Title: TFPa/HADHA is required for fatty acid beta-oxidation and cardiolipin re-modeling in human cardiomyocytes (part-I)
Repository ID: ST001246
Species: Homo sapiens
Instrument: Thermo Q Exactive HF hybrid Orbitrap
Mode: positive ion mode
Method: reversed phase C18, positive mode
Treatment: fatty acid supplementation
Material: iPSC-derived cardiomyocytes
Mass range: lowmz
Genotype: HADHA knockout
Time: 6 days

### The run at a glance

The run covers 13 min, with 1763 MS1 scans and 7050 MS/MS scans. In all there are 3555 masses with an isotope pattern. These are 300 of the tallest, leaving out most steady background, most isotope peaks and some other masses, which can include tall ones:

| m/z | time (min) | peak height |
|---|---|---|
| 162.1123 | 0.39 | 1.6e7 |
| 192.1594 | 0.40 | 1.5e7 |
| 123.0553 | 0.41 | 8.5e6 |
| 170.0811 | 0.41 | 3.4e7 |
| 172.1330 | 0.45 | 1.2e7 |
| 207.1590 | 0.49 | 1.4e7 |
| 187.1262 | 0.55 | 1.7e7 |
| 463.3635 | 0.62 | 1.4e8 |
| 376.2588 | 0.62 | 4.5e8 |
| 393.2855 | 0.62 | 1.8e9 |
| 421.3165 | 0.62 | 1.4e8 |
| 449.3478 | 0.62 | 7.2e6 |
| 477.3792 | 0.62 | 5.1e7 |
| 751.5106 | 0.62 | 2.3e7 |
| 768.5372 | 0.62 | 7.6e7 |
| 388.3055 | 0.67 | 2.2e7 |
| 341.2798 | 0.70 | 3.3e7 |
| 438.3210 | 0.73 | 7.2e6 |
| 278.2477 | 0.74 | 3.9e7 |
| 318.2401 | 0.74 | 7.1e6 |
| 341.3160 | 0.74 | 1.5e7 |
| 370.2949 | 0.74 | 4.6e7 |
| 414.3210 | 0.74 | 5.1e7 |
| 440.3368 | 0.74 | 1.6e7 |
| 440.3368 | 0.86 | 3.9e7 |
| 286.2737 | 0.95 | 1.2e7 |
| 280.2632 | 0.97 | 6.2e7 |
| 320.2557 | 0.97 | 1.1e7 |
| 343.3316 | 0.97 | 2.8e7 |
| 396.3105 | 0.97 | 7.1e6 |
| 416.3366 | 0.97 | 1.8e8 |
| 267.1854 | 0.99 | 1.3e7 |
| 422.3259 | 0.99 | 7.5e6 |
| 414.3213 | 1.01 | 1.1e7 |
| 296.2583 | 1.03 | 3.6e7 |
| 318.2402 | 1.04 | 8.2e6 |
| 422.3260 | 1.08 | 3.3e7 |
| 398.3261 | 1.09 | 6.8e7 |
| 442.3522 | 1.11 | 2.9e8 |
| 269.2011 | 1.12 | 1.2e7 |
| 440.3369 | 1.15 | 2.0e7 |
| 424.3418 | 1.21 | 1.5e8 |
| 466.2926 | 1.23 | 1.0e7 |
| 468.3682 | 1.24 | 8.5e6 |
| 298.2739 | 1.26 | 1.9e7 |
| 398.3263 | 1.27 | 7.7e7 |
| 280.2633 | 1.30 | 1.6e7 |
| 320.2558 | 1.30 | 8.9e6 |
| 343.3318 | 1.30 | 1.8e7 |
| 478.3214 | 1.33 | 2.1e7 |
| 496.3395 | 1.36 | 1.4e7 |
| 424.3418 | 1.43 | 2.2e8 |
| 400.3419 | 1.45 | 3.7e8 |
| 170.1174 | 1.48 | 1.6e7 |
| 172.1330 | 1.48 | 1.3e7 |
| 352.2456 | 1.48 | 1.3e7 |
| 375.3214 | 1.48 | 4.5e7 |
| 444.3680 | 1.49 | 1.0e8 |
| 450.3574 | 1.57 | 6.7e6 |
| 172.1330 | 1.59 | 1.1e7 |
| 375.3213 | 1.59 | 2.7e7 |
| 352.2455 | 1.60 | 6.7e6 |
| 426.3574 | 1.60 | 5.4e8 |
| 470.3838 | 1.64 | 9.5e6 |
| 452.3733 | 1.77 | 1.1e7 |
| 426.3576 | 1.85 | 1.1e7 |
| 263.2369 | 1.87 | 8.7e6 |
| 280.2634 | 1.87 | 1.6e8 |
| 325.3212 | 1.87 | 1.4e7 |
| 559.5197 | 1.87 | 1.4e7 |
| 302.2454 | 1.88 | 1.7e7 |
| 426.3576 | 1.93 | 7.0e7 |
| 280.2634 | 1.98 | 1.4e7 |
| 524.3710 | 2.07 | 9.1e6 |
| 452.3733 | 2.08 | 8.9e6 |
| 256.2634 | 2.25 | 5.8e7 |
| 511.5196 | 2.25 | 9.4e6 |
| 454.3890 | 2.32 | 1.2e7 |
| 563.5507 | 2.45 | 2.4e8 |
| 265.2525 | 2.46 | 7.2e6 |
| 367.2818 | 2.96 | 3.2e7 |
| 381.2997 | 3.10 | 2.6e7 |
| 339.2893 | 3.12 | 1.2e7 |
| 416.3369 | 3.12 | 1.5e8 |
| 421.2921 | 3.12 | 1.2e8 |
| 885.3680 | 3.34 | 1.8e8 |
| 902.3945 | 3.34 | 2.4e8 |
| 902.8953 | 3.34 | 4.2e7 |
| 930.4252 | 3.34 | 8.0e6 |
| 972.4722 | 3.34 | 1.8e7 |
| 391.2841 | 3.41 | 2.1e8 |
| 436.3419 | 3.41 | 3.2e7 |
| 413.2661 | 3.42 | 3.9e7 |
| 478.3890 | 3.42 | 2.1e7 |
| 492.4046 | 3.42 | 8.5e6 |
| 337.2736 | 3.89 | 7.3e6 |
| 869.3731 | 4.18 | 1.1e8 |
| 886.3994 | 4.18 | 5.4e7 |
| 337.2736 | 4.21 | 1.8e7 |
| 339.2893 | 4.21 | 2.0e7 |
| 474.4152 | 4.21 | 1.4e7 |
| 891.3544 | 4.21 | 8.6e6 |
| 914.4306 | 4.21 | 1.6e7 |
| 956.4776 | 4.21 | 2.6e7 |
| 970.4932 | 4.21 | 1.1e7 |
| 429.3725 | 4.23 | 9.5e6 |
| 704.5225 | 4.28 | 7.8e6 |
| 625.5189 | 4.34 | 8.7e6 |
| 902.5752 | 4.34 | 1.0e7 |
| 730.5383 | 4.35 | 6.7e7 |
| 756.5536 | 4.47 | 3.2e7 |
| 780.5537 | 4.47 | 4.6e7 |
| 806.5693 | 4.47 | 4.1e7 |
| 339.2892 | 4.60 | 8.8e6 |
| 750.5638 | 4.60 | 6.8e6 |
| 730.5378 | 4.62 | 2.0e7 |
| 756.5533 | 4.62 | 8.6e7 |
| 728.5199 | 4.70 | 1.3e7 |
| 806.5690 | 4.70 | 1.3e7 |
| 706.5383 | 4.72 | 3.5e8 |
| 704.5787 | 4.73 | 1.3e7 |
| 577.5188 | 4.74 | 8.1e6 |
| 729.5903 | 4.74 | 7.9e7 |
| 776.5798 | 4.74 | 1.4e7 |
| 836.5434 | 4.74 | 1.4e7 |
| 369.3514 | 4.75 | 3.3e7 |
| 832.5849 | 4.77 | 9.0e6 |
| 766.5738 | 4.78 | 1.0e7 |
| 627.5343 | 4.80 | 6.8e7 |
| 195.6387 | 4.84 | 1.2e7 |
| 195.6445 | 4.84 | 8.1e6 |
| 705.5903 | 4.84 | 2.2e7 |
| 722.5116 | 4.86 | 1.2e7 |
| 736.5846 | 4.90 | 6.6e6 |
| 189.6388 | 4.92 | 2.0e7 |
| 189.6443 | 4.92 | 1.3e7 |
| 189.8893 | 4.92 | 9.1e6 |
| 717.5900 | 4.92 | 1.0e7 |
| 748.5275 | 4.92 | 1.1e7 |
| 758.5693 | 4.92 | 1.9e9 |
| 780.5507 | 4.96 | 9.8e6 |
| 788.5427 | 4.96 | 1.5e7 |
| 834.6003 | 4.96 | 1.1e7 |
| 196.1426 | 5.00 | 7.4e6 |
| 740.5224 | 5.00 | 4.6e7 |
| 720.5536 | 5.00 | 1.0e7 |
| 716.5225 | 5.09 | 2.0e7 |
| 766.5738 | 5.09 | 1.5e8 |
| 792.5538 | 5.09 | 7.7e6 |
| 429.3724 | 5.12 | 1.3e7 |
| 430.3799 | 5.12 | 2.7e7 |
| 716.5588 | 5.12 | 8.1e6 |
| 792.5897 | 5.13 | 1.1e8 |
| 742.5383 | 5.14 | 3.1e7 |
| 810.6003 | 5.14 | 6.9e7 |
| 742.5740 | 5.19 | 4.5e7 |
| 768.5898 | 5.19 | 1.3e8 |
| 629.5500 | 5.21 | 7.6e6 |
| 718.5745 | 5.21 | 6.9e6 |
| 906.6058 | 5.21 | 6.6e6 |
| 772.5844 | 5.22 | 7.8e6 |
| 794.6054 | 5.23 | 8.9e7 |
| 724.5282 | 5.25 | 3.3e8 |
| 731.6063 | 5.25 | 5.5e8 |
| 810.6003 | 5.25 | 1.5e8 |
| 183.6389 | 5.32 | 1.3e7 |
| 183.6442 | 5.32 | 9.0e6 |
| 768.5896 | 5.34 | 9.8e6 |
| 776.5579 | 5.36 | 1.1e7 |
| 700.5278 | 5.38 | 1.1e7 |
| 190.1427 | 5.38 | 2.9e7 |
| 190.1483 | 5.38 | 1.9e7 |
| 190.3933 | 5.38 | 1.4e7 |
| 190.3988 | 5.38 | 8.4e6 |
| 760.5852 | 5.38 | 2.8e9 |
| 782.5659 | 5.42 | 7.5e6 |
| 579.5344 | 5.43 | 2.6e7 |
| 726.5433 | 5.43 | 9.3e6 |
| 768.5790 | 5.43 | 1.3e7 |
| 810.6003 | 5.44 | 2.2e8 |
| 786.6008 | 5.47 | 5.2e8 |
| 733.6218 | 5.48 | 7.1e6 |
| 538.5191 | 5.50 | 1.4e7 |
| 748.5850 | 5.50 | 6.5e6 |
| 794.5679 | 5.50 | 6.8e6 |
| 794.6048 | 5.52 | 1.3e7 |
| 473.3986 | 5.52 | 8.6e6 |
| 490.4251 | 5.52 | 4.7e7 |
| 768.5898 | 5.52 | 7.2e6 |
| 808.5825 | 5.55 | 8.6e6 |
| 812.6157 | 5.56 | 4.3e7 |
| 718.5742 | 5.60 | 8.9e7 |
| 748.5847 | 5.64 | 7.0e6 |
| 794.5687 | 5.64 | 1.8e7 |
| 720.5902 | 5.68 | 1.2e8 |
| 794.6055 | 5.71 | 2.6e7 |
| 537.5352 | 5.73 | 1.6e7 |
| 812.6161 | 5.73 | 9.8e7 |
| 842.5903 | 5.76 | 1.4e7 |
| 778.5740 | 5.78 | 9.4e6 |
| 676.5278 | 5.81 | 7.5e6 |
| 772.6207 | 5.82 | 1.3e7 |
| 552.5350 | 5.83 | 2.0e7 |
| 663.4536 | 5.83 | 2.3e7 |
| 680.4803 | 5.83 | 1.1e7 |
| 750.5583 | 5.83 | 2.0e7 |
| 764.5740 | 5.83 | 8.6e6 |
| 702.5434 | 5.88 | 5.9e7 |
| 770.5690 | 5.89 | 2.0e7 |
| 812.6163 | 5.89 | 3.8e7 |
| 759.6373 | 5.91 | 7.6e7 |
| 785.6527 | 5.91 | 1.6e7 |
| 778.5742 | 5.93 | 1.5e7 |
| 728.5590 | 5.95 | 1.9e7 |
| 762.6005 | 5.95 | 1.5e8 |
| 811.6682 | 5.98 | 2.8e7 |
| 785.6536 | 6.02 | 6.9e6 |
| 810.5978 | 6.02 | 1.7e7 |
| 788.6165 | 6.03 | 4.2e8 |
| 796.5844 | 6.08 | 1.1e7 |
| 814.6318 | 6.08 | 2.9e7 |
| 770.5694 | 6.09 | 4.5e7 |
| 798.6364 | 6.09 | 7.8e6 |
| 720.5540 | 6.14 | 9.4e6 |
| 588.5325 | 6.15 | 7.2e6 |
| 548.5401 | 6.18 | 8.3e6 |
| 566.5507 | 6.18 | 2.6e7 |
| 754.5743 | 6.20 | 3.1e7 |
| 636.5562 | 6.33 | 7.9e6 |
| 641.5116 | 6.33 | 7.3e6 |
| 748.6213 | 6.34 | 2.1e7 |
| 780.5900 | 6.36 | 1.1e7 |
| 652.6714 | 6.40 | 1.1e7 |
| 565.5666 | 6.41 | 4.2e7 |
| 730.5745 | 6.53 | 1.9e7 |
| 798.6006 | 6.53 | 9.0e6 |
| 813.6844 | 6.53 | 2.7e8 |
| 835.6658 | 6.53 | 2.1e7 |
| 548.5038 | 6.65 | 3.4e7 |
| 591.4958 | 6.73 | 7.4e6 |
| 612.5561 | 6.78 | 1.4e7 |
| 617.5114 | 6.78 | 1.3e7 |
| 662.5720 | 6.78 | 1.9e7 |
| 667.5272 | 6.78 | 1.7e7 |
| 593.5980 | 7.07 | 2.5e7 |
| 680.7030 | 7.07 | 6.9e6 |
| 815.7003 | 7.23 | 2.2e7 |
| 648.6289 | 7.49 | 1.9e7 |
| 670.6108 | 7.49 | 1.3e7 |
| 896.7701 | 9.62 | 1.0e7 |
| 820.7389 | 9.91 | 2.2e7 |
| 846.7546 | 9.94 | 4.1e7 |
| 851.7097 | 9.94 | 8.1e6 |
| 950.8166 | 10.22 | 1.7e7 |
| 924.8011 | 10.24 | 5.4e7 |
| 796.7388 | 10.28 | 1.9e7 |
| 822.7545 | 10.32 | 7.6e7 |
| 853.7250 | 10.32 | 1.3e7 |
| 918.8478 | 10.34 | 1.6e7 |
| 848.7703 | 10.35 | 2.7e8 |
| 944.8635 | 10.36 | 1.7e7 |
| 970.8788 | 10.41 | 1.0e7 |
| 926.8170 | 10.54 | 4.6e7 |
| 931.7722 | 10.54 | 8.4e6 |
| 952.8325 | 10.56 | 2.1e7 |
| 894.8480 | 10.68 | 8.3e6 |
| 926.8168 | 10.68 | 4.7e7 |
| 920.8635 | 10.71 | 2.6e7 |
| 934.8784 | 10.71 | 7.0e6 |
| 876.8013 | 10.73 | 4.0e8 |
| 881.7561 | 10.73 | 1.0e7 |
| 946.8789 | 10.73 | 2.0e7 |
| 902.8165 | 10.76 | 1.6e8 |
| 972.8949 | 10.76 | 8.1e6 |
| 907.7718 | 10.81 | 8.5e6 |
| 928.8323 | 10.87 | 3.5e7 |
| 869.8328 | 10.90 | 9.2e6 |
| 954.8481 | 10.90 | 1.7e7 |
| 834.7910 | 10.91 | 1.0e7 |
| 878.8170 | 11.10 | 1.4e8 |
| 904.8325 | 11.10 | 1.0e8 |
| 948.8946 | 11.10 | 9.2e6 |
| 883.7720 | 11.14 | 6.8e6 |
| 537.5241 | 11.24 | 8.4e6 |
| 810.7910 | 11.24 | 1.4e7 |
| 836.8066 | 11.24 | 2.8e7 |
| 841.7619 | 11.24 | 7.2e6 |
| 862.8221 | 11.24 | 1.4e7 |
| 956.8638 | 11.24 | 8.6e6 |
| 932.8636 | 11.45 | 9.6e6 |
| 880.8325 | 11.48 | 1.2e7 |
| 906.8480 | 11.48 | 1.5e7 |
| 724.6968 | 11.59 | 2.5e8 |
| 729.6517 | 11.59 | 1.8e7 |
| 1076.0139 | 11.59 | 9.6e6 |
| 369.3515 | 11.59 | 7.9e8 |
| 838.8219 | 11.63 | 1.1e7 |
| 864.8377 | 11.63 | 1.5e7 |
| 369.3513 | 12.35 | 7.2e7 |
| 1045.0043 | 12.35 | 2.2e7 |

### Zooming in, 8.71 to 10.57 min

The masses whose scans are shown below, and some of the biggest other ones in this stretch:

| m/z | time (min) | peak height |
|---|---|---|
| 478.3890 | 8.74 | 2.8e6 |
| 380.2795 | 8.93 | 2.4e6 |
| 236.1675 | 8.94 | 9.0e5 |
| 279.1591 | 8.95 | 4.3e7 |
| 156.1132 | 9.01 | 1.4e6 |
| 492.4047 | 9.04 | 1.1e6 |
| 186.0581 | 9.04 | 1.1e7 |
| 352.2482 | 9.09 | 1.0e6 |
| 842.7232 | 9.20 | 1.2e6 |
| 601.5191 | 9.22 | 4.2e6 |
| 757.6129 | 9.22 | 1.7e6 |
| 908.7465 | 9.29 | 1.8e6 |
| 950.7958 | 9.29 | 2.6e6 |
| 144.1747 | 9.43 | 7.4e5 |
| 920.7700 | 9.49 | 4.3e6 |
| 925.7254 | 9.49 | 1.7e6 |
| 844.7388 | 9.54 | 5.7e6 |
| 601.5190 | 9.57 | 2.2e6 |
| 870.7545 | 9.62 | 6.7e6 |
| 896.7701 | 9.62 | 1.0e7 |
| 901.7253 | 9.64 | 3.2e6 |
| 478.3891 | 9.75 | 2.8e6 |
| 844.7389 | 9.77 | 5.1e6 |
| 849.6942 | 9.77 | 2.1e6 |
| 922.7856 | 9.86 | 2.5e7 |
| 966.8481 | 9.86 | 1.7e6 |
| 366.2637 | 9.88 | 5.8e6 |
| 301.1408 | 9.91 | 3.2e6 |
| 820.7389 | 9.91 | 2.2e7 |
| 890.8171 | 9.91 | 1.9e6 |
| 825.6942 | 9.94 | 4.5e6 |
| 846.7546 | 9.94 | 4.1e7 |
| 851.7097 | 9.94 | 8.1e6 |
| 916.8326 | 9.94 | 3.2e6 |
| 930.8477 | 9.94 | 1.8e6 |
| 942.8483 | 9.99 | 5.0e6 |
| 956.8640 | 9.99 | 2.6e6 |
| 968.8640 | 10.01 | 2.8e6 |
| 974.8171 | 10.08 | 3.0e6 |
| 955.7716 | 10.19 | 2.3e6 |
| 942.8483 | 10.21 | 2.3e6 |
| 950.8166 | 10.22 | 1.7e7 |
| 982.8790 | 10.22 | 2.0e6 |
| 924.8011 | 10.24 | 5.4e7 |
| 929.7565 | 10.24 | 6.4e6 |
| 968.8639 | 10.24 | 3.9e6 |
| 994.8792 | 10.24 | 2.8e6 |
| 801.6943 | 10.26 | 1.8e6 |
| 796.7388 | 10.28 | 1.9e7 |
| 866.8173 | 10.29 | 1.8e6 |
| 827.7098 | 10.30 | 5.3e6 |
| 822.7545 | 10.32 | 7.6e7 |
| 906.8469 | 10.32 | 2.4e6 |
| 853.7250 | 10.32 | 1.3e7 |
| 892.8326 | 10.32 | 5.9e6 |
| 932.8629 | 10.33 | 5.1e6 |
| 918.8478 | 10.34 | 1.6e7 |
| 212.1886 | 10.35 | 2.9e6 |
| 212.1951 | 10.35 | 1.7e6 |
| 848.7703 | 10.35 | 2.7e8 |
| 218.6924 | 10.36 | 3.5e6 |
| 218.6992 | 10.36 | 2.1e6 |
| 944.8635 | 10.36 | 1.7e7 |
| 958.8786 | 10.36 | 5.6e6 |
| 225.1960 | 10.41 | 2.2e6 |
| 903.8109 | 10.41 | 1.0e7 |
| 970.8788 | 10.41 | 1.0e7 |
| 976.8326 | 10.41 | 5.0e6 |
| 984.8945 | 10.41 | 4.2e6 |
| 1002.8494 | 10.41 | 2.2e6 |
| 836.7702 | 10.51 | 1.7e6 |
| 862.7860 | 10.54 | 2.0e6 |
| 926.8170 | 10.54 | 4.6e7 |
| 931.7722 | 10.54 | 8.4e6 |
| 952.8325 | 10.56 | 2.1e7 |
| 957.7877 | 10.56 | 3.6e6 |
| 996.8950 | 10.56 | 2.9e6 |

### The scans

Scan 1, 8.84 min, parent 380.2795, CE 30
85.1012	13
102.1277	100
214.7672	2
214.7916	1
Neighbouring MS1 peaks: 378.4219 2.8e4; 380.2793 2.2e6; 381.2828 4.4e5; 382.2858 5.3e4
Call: Ion formula probably C22H38NO4+.
Annotated peaks:
102.1277 C6H16N+
85.1012 C6H13+

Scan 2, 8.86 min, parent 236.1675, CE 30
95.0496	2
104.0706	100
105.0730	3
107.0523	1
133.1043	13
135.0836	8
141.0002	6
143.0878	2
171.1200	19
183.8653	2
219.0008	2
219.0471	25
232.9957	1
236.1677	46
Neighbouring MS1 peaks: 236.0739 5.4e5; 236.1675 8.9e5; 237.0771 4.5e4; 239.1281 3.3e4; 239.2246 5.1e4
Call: Tentative formulas, best first: C11H26NO2S+, score 0.76. If right, neutral C11H25NO2S, [M+H]+. Under C11H26NO2S+: peaks explained: 171.1200 C10H19S+, 135.0836 C6H15OS+, 133.1043 C7H17S+, 104.0706 C4H10NO2+.

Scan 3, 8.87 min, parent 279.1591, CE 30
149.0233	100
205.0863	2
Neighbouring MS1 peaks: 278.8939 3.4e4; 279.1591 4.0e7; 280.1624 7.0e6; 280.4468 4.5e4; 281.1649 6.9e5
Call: [M+H]+ of C16H22O4; a weak lead is Dibutyl phthalate, CCCCOC(=O)c1ccccc1C(=O)OCCCC or something close to it. Class: Benzene and substituted derivatives.
Structure candidates for C16H22O4 [M+H]+, most likely first:
Dibutyl phthalate, CCCCOC(=O)c1ccccc1C(=O)OCCCC (44%)
Diisobutyl phthalate, CC(C)COC(=O)c1ccccc1C(=O)OCC(C)C (6%)
Octyl hydrogen phthalate, CCCCCCCCOC(=O)c1ccccc1C(=O)O (5%)
something else (45%)
Annotated peaks:
149.0233 C8H5O3+ (loss of C8H18O)

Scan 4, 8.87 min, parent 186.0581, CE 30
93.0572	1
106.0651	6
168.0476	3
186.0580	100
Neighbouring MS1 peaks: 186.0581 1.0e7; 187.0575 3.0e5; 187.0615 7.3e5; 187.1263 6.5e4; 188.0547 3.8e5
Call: Ion formula probably C8H12NO2S+. The call may need more than this one scan.
Annotated peaks:
186.0580 precursor
168.0476 C8H10NOS+ (loss of H2O)
106.0651 C7H8N+ (loss of CH4O2S)
93.0572 C6H7N+•

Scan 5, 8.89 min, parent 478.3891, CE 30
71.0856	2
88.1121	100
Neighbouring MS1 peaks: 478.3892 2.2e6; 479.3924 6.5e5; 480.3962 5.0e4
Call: Ion formula probably C29H52NO4+.
Annotated peaks:
88.1121 C5H14N+

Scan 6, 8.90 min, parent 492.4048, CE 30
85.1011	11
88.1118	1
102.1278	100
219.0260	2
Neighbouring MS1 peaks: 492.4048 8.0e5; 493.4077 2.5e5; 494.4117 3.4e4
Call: Ion formula probably C30H54NO4+.
Annotated peaks:
102.1278 C6H16N+
85.1011 C6H13+

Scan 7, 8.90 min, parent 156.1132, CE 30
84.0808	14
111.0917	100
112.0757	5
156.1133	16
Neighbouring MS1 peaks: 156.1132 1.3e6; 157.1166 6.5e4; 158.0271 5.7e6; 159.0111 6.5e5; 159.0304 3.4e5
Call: Likely formula C7H13N3O ([M+H]+, ion C7H14N3O+). Class: Carboxylic acids and derivatives.
Annotated peaks:
156.1133 precursor
112.0757 C6H10NO+ (loss of CH4N2)
111.0917 C6H11N2+ (loss of CH3NO)
84.0808 C5H10N+ (loss of C2H4N2O)

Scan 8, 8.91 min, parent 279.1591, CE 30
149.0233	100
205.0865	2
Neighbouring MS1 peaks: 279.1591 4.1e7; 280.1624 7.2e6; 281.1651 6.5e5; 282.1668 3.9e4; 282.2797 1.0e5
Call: [M+H]+ of C16H22O4; a weak lead is Dibutyl phthalate, CCCCOC(=O)c1ccccc1C(=O)OCCCC or something close to it. Class: Benzene and substituted derivatives.
Structure candidates for C16H22O4 [M+H]+, most likely first:
Dibutyl phthalate, CCCCOC(=O)c1ccccc1C(=O)OCCCC (44%)
Diisobutyl phthalate, CC(C)COC(=O)c1ccccc1C(=O)OCC(C)C (6%)
Octyl hydrogen phthalate, CCCCCCCCOC(=O)c1ccccc1C(=O)O (5%)
something else (45%)
Annotated peaks:
149.0233 C8H5O3+ (loss of C8H18O)

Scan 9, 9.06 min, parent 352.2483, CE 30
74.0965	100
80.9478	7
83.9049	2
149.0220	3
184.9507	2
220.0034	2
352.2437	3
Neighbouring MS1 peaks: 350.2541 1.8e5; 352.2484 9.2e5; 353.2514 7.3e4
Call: The ion is C20H34NO4+.
Annotated peaks:
74.0965 C4H12N+

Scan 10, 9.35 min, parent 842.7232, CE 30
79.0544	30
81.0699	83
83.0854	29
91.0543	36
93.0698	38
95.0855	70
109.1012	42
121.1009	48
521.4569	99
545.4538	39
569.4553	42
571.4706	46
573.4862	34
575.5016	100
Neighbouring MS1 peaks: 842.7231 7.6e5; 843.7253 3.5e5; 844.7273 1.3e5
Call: triacylglycerol; TG 50:5; C53H92O6; [M+NH4]+.
Annotated peaks:
575.5016 C37H67O4+
573.4862 C37H65O4+
571.4706 C37H63O4+
569.4553 C37H61O4+
521.4569 C33H61O4+
121.1009 C9H13+
109.1012 C8H13+
95.0855 C7H11+
93.0698 C7H9+
91.0543 C7H7+
83.0854 C6H11+
81.0699 C6H9+
79.0544 C6H7+

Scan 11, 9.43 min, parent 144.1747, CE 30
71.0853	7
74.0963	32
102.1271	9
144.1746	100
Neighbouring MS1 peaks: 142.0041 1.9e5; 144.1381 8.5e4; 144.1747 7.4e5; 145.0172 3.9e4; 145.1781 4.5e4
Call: Likely formula C9H21N ([M+H]+, ion C9H22N+). Class: Organonitrogen compounds.
Annotated peaks:
144.1746 precursor
102.1271 C6H16N+ (loss of C3H6)
74.0963 C4H12N+ (loss of C5H10)
71.0853 C5H11+ (loss of C4H11N)

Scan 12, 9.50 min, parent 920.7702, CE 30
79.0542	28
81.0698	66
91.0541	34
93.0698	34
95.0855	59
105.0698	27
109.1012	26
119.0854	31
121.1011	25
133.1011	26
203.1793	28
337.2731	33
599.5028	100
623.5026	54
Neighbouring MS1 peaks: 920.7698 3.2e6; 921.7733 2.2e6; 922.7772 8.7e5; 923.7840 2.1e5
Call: [M+NH4]+ of TG 56:8, C59H98O6 (rule-based lipid annotation). Sum composition; the individual chains are not resolved.
Annotated peaks:
623.5026 C41H67O4+
599.5028 C39H67O4+
337.2731 C21H37O3+
203.1793 C15H23+
133.1011 C10H13+
121.1011 C9H13+
119.0854 C9H11+
109.1012 C8H13+
105.0698 C8H9+
95.0855 C7H11+
93.0698 C7H9+
91.0541 C7H7+
81.0698 C6H9+
79.0542 C6H7+

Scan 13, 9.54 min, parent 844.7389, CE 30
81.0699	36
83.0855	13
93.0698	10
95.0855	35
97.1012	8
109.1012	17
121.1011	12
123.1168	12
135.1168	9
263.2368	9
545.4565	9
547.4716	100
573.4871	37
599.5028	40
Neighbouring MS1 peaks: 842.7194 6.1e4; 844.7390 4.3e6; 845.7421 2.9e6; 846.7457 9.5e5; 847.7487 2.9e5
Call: Level 3: TG 50:4 | C53H94O6 | [M+NH4]+.
Annotated peaks:
599.5028 C39H67O4+
573.4871 C37H65O4+
547.4716 C35H63O4+
545.4565 C35H61O4+
263.2368 C18H31O+
135.1168 C10H15+
123.1168 C9H15+
121.1011 C9H13+
109.1012 C8H13+
97.1012 C7H13+
95.0855 C7H11+
93.0698 C7H9+
83.0855 C6H11+
81.0699 C6H9+

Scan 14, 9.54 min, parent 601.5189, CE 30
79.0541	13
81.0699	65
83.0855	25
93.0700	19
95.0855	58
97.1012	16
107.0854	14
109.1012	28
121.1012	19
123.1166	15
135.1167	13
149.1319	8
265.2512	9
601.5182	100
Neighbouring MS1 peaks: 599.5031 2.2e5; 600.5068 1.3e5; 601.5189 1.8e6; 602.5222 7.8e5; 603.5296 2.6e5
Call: Likely formula C39H70O5 ([M+H-H2O]+, ion C39H69O4+). Class: Glycerolipids.
Annotated peaks:
601.5182 precursor
149.1319 C11H17+
135.1167 C10H15+
123.1166 C9H15+
121.1012 C9H13+
109.1012 C8H13+
107.0854 C8H11+
97.1012 C7H13+
95.0855 C7H11+
93.0700 C7H9+
83.0855 C6H11+
81.0699 C6H9+
79.0541 C6H7+

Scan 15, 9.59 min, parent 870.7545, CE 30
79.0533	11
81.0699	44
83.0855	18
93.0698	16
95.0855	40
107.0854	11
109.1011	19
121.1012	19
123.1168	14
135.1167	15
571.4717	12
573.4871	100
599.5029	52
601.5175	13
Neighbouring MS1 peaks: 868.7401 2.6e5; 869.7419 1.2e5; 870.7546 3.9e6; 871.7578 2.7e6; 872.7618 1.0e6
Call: triacylglycerol; TG 52:5; C55H96O6; [M+NH4]+. Only the total of carbons and double bonds is known.
Annotated peaks:
601.5175 C39H69O4+
599.5029 C39H67O4+
573.4871 C37H65O4+
571.4717 C37H63O4+
135.1167 C10H15+
123.1168 C9H15+
121.1012 C9H13+
109.1011 C8H13+
107.0854 C8H11+
95.0855 C7H11+
93.0698 C7H9+
83.0855 C6H11+
81.0699 C6H9+
79.0533 C6H7+

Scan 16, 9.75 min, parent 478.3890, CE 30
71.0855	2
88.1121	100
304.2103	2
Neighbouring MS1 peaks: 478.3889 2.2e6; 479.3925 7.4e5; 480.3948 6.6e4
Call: The ion is C29H52NO4+. Class: Steroids and steroid derivatives.
Annotated peaks:
88.1121 C5H14N+

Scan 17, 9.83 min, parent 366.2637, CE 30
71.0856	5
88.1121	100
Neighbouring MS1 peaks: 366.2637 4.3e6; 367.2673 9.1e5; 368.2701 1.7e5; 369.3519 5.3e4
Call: Ion formula probably C21H36NO4+.
Annotated peaks:
88.1121 C5H14N+
71.0856 C5H11+

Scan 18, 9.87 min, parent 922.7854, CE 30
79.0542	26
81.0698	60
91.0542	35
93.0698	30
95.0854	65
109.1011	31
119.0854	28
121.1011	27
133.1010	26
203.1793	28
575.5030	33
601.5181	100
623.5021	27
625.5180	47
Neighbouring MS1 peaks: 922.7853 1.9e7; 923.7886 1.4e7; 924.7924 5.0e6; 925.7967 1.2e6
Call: Level 3: TG 56:7 | C59H100O6 | [M+NH4]+. Sum composition; the individual chains are not resolved.
Annotated peaks:
625.5180 C41H69O4+
623.5021 C41H67O4+
601.5181 C39H69O4+
575.5030 C37H67O4+
203.1793 C15H23+
133.1010 C10H13+
121.1011 C9H13+
119.0854 C9H11+
109.1011 C8H13+
95.0854 C7H11+
93.0698 C7H9+
91.0542 C7H7+
81.0698 C6H9+
79.0542 C6H7+

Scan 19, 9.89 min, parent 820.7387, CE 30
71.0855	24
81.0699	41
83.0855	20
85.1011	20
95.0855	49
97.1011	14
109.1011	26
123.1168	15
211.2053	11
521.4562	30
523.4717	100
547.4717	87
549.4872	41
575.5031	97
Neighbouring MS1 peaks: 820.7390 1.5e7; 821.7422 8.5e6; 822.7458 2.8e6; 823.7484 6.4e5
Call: Level 3: TG 48:2 | C51H94O6 | [M+NH4]+.
Annotated peaks:
575.5031 C37H67O4+
549.4872 C35H65O4+
547.4717 C35H63O4+
523.4717 C33H63O4+
521.4562 C33H61O4+
211.2053 C14H27O+
123.1168 C9H15+
109.1011 C8H13+
97.1011 C7H13+
95.0855 C7H11+
85.1011 C6H13+
83.0855 C6H11+
81.0699 C6H9+
71.0855 C5H11+

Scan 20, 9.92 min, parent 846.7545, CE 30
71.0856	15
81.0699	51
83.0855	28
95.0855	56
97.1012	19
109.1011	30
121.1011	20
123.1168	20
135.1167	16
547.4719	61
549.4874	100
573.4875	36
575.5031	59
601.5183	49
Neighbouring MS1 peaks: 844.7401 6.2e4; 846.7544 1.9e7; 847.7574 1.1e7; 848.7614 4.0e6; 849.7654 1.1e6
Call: [M+NH4]+ of TG 50:3, C53H96O6 (rule-based lipid annotation).
Annotated peaks:
601.5183 C39H69O4+
575.5031 C37H67O4+
573.4875 C37H65O4+
549.4874 C35H65O4+
547.4719 C35H63O4+
135.1167 C10H15+
123.1168 C9H15+
121.1011 C9H13+
109.1011 C8H13+
97.1012 C7H13+
95.0855 C7H11+
83.0855 C6H11+
81.0699 C6H9+
71.0856 C5H11+

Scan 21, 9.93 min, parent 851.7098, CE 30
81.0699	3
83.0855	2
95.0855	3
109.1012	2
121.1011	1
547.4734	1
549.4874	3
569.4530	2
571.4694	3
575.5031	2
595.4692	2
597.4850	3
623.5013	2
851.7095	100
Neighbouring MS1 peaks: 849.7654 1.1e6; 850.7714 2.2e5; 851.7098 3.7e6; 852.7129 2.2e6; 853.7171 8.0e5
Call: Comes out with scan 20, and together they fit one molecule, C53H96O6, as [M+NH4]+ there and [M+Na]+ here. That would make the ion C53H96NaO6+.
Annotated peaks:
851.7095 precursor
623.5013 C39H68NaO4+
597.4850 C37H66NaO4+
595.4692 C37H64NaO4+
575.5031 C37H67O4+
571.4694 C35H64NaO4+
569.4530 C35H62NaO4+
549.4874 C35H65O4+
547.4734 C35H63O4+
121.1011 C9H13+
109.1012 C8H13+
95.0855 C7H11+
83.0855 C6H11+
81.0699 C6H9+

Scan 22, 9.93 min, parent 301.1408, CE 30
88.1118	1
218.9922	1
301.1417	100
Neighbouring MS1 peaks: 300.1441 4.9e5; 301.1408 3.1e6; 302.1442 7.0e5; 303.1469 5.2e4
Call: The ion is C16H22NaO4+. This ion alone may not settle the call.

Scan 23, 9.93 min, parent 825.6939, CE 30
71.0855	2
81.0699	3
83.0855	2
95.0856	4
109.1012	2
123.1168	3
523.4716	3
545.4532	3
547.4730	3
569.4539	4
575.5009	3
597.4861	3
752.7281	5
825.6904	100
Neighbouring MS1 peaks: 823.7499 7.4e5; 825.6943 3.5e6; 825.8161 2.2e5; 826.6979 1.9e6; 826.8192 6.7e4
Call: Comes out with scan 19, and together they fit one molecule, C51H94O6, as [M+NH4]+ there and [M+Na]+ here. The ion is then C51H94NaO6+.
Annotated peaks:
825.6904 precursor
597.4861 C37H66NaO4+
575.5009 C35H68NaO4+
569.4539 C35H62NaO4+
547.4730 C35H63O4+
545.4532 C33H62NaO4+
523.4716 C33H63O4+
123.1168 C9H15+
109.1012 C8H13+
95.0856 C7H11+
83.0855 C6H11+
81.0699 C6H9+
71.0855 C5H11+

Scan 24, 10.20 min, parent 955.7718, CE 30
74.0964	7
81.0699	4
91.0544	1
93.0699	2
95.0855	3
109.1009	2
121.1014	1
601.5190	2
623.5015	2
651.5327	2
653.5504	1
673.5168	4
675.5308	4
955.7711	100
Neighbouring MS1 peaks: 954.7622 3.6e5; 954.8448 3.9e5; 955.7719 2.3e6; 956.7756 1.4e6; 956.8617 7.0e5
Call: The ion is C61H104NaO6+. Class: Glycerolipids.
Annotated peaks:
955.7711 precursor
675.5308 C43H72NaO4+
653.5504 C43H73O4+
601.5190 C39H69O4+
121.1014 C9H13+
109.1009 C8H13+
95.0855 C7H11+
93.0699 C7H9+
91.0544 C7H7+
81.0699 C6H9+

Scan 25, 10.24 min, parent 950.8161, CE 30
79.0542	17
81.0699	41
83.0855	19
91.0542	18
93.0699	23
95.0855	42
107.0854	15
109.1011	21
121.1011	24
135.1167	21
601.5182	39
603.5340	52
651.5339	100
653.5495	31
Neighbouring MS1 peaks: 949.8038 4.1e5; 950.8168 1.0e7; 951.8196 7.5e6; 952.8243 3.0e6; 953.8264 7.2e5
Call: Level 3: TG 58:7 | C61H104O6 | [M+NH4]+.
Annotated peaks:
653.5495 C43H73O4+
651.5339 C43H71O4+
603.5340 C39H71O4+
601.5182 C39H69O4+
135.1167 C10H15+
121.1011 C9H13+
109.1011 C8H13+
107.0854 C8H11+
95.0855 C7H11+
93.0699 C7H9+
91.0542 C7H7+
83.0855 C6H11+
81.0699 C6H9+
79.0542 C6H7+

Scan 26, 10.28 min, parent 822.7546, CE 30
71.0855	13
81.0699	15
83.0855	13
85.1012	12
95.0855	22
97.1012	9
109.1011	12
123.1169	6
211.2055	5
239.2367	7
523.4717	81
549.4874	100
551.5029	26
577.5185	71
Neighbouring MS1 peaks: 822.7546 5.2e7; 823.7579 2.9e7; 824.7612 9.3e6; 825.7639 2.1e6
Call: [M+NH4]+ of TG 48:1, C51H96O6 (rule-based lipid annotation).
Annotated peaks:
577.5185 C37H69O4+
551.5029 C35H67O4+
549.4874 C35H65O4+
523.4717 C33H63O4+
239.2367 C16H31O+
211.2055 C14H27O+
123.1169 C9H15+
109.1011 C8H13+
97.1012 C7H13+
95.0855 C7H11+
85.1012 C6H13+
83.0855 C6H11+
81.0699 C6H9+
71.0855 C5H11+

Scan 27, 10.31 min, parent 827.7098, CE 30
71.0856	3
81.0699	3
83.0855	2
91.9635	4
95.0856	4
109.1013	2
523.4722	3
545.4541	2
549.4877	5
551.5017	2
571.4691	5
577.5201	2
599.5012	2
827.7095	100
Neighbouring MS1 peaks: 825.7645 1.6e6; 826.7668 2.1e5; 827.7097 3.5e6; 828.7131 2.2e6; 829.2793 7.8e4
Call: Elutes with scan 26, and together they fit one molecule, C51H96O6, as [M+NH4]+ there and [M+Na]+ here. So this ion is probably C51H96NaO6+.
Annotated peaks:
827.7095 precursor
599.5012 C37H68NaO4+
577.5201 C37H69O4+
571.4691 C35H64NaO4+
549.4877 C35H65O4+
545.4541 C33H62NaO4+
523.4722 C33H63O4+
109.1013 C8H13+
95.0856 C7H11+
83.0855 C6H11+
81.0699 C6H9+
71.0856 C5H11+

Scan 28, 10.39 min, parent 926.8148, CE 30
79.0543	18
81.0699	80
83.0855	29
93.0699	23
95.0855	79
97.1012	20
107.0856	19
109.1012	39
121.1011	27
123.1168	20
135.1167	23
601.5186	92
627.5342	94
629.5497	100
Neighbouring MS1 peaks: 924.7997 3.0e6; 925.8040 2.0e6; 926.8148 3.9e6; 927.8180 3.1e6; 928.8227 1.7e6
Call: Lipid: TG 56:5 (C59H104O6, [M+NH4]+). Sum composition; the individual chains are not resolved.
Annotated peaks:
629.5497 C41H73O4+
627.5342 C41H71O4+
601.5186 C39H69O4+
135.1167 C10H15+
123.1168 C9H15+
121.1011 C9H13+
109.1012 C8H13+
107.0856 C8H11+
97.1012 C7H13+
95.0855 C7H11+
93.0699 C7H9+
83.0855 C6H11+
81.0699 C6H9+
79.0543 C6H7+

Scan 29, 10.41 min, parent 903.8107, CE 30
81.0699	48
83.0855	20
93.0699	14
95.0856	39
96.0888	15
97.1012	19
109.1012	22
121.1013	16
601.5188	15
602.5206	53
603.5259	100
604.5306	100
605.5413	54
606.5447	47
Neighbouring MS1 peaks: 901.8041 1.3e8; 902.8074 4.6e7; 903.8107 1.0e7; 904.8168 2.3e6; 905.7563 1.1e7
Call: Fragments with one fitting formula: 121.1013 C9H13+, 109.1012 C8H13+, 97.1012 C7H13+, 95.0856 C7H11+, 93.0699 C7H9+, 83.0855 C6H11+, 81.0699 C6H9+. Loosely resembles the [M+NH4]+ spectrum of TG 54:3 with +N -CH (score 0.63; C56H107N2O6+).

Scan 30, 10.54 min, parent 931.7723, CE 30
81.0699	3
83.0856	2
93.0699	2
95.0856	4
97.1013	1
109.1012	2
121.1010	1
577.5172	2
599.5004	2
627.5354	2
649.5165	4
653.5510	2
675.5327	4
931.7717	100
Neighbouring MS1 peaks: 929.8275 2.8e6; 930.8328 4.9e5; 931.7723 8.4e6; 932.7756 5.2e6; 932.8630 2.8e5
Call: Appears at about the same time as scan 28, and together they fit one molecule, C59H104O6, as [M+NH4]+ there and [M+Na]+ here. The ion is then C59H104NaO6+.
Annotated peaks:
931.7717 precursor
675.5327 C43H72NaO4+
653.5510 C43H73O4+
649.5165 C41H70NaO4+
627.5354 C41H71O4+
599.5004 C37H68NaO4+
121.1010 C9H13+
109.1012 C8H13+
97.1013 C7H13+
95.0856 C7H11+
93.0699 C7H9+
83.0856 C6H11+
81.0699 C6H9+

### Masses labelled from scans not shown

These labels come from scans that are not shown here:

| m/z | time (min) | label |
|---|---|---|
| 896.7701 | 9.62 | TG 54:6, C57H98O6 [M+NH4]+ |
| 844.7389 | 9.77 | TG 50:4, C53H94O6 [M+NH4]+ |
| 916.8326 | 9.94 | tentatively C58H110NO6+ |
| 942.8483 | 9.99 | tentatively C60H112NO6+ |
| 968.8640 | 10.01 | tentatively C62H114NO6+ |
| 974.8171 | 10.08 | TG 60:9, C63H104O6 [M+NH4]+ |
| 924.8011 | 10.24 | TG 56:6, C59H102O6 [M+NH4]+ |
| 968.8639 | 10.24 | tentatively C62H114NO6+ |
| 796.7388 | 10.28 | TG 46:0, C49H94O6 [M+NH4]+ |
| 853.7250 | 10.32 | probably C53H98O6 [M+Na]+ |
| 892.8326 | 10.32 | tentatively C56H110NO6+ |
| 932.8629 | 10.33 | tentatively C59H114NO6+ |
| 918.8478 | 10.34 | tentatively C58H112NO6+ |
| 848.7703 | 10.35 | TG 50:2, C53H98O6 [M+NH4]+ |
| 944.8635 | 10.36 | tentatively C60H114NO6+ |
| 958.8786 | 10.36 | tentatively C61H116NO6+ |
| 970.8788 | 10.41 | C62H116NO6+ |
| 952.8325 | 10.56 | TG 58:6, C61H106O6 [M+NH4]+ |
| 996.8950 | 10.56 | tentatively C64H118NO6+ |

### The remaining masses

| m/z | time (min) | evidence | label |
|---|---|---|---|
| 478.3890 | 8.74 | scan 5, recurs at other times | tentatively C29H52NO4+ (perhaps background, or a peak's tail) |
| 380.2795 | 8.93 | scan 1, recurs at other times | tentatively C22H38NO4+ (perhaps background, or a peak's tail) |
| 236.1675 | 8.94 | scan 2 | unknown |
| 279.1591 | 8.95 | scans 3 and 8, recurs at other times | tentatively Dibutyl phthalate or an isomer, C16H22O4 [M+H]+, usually a lab contaminant (perhaps background, or a peak's tail) |
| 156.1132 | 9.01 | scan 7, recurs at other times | probably C7H13N3O [M+H]+ (perhaps background, or a peak's tail) |
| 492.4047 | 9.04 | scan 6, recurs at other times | tentatively C30H54NO4+ (perhaps background, or a peak's tail) |
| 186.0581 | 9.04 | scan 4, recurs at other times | tentatively C8H12NO2S+ (perhaps background, or a peak's tail) |
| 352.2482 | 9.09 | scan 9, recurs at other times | C20H34NO4+ (perhaps background, or a peak's tail) |
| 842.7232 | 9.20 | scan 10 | TG 50:5, C53H92O6 [M+NH4]+ |
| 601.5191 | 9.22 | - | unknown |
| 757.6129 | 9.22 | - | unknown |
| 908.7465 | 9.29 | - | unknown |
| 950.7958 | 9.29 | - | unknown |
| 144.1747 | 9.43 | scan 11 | probably C9H21N [M+H]+ |
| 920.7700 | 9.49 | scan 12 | TG 56:8, C59H98O6 [M+NH4]+ |
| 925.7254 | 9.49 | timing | probably [M+Na]+ of the molecule that gives 920.7700 (TG 56:8) |
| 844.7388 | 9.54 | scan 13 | TG 50:4, C53H94O6 [M+NH4]+ |
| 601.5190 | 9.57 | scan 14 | probably C39H70O5 [M+H-H2O]+ |
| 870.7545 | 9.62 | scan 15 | TG 52:5, C55H96O6 [M+NH4]+ |
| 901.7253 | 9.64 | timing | probably [M+Na]+ of the molecule that gives 896.7701 (TG 54:6) |
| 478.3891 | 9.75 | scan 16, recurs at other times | C29H52NO4+ (perhaps background, or a peak's tail) |
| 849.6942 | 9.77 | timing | probably [M+Na]+ of the molecule that gives 844.7389 (TG 50:4) |
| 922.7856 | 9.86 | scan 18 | TG 56:7, C59H100O6 [M+NH4]+ |
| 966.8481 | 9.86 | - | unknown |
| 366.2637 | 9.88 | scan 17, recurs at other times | tentatively C21H36NO4+ (perhaps background, or a peak's tail) |
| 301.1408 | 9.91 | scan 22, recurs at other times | probably C16H22NaO4+ (perhaps background, or a peak's tail) |
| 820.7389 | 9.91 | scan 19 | TG 48:2, C51H94O6 [M+NH4]+ |
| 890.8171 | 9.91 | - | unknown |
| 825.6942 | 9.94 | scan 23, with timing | probably [M+Na]+ of the molecule that gives 820.7389 (TG 48:2) |
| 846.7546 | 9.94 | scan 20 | TG 50:3, C53H96O6 [M+NH4]+ |
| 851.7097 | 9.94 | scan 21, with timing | probably [M+Na]+ of the molecule that gives 846.7546 (TG 50:3) |
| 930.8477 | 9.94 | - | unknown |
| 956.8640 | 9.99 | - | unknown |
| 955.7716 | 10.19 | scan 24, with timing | probably [M+Na]+ of the molecule that gives 950.8166 (TG 58:7) |
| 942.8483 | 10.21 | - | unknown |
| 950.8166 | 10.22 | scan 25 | TG 58:7, C61H104O6 [M+NH4]+ |
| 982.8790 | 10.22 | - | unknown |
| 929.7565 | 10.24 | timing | probably [M+Na]+ of the molecule that gives 924.8011 (TG 56:6) |
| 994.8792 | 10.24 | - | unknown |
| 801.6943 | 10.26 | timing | probably [M+Na]+ of the molecule that gives 796.7388 (TG 46:0) |
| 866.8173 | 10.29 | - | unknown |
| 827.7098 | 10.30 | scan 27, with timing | probably [M+Na]+ of the molecule that gives 822.7545 (TG 48:1) |
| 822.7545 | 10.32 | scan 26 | TG 48:1, C51H96O6 [M+NH4]+ |
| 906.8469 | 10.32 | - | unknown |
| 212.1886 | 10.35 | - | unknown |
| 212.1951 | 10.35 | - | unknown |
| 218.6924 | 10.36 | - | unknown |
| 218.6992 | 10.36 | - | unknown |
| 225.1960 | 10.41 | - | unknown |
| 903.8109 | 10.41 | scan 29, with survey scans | probably an isotope peak of 900.8010 |
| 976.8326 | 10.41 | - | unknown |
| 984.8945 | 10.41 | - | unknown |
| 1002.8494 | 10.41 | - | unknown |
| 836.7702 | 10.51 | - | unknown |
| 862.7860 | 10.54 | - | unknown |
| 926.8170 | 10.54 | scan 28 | TG 56:5, C59H104O6 [M+NH4]+ |
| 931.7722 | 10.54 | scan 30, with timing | probably [M+Na]+ of the molecule that gives 926.8170 (TG 56:5) |
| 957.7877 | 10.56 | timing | probably [M+Na]+ of the molecule that gives 952.8325 (TG 58:6) |

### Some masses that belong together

- At 9.49 min, 2 masses probably come from one molecule, TG 56:8 (C59H98O6): 920.7700 [M+NH4]+ and 925.7254 [M+Na]+.
- At 9.62 min, 2 masses probably come from one molecule, TG 54:6 (C57H98O6): 896.7701 [M+NH4]+ and 901.7253 [M+Na]+.
- At 9.77 min, 2 masses probably come from one molecule, TG 50:4 (C53H94O6): 844.7389 [M+NH4]+ and 849.6942 [M+Na]+.
- At 9.91 min, 2 masses probably come from one molecule, TG 48:2 (C51H94O6): 820.7389 [M+NH4]+ and 825.6942 [M+Na]+.
- At 9.94 min, 2 masses probably come from one molecule, TG 50:3 (C53H96O6): 846.7546 [M+NH4]+ and 851.7097 [M+Na]+.
- At 10.22 min, 2 masses probably come from one molecule, TG 58:7 (C61H104O6): 950.8166 [M+NH4]+ and 955.7716 [M+Na]+.
- At 10.24 min, 2 masses probably come from one molecule, TG 56:6 (C59H102O6): 924.8011 [M+NH4]+ and 929.7565 [M+Na]+.
- At 10.28 min, 2 masses probably come from one molecule, TG 46:0 (C49H94O6): 796.7388 [M+NH4]+ and 801.6943 [M+Na]+.
- At 10.32 min, 2 masses probably come from one molecule, TG 48:1 (C51H96O6): 822.7545 [M+NH4]+ and 827.7098 [M+Na]+.
- At 10.54 min, 2 masses probably come from one molecule, TG 56:5 (C59H104O6): 926.8170 [M+NH4]+ and 931.7722 [M+Na]+.
- At 10.56 min, 2 masses probably come from one molecule, TG 58:6 (C61H106O6): 952.8325 [M+NH4]+ and 957.7877 [M+Na]+.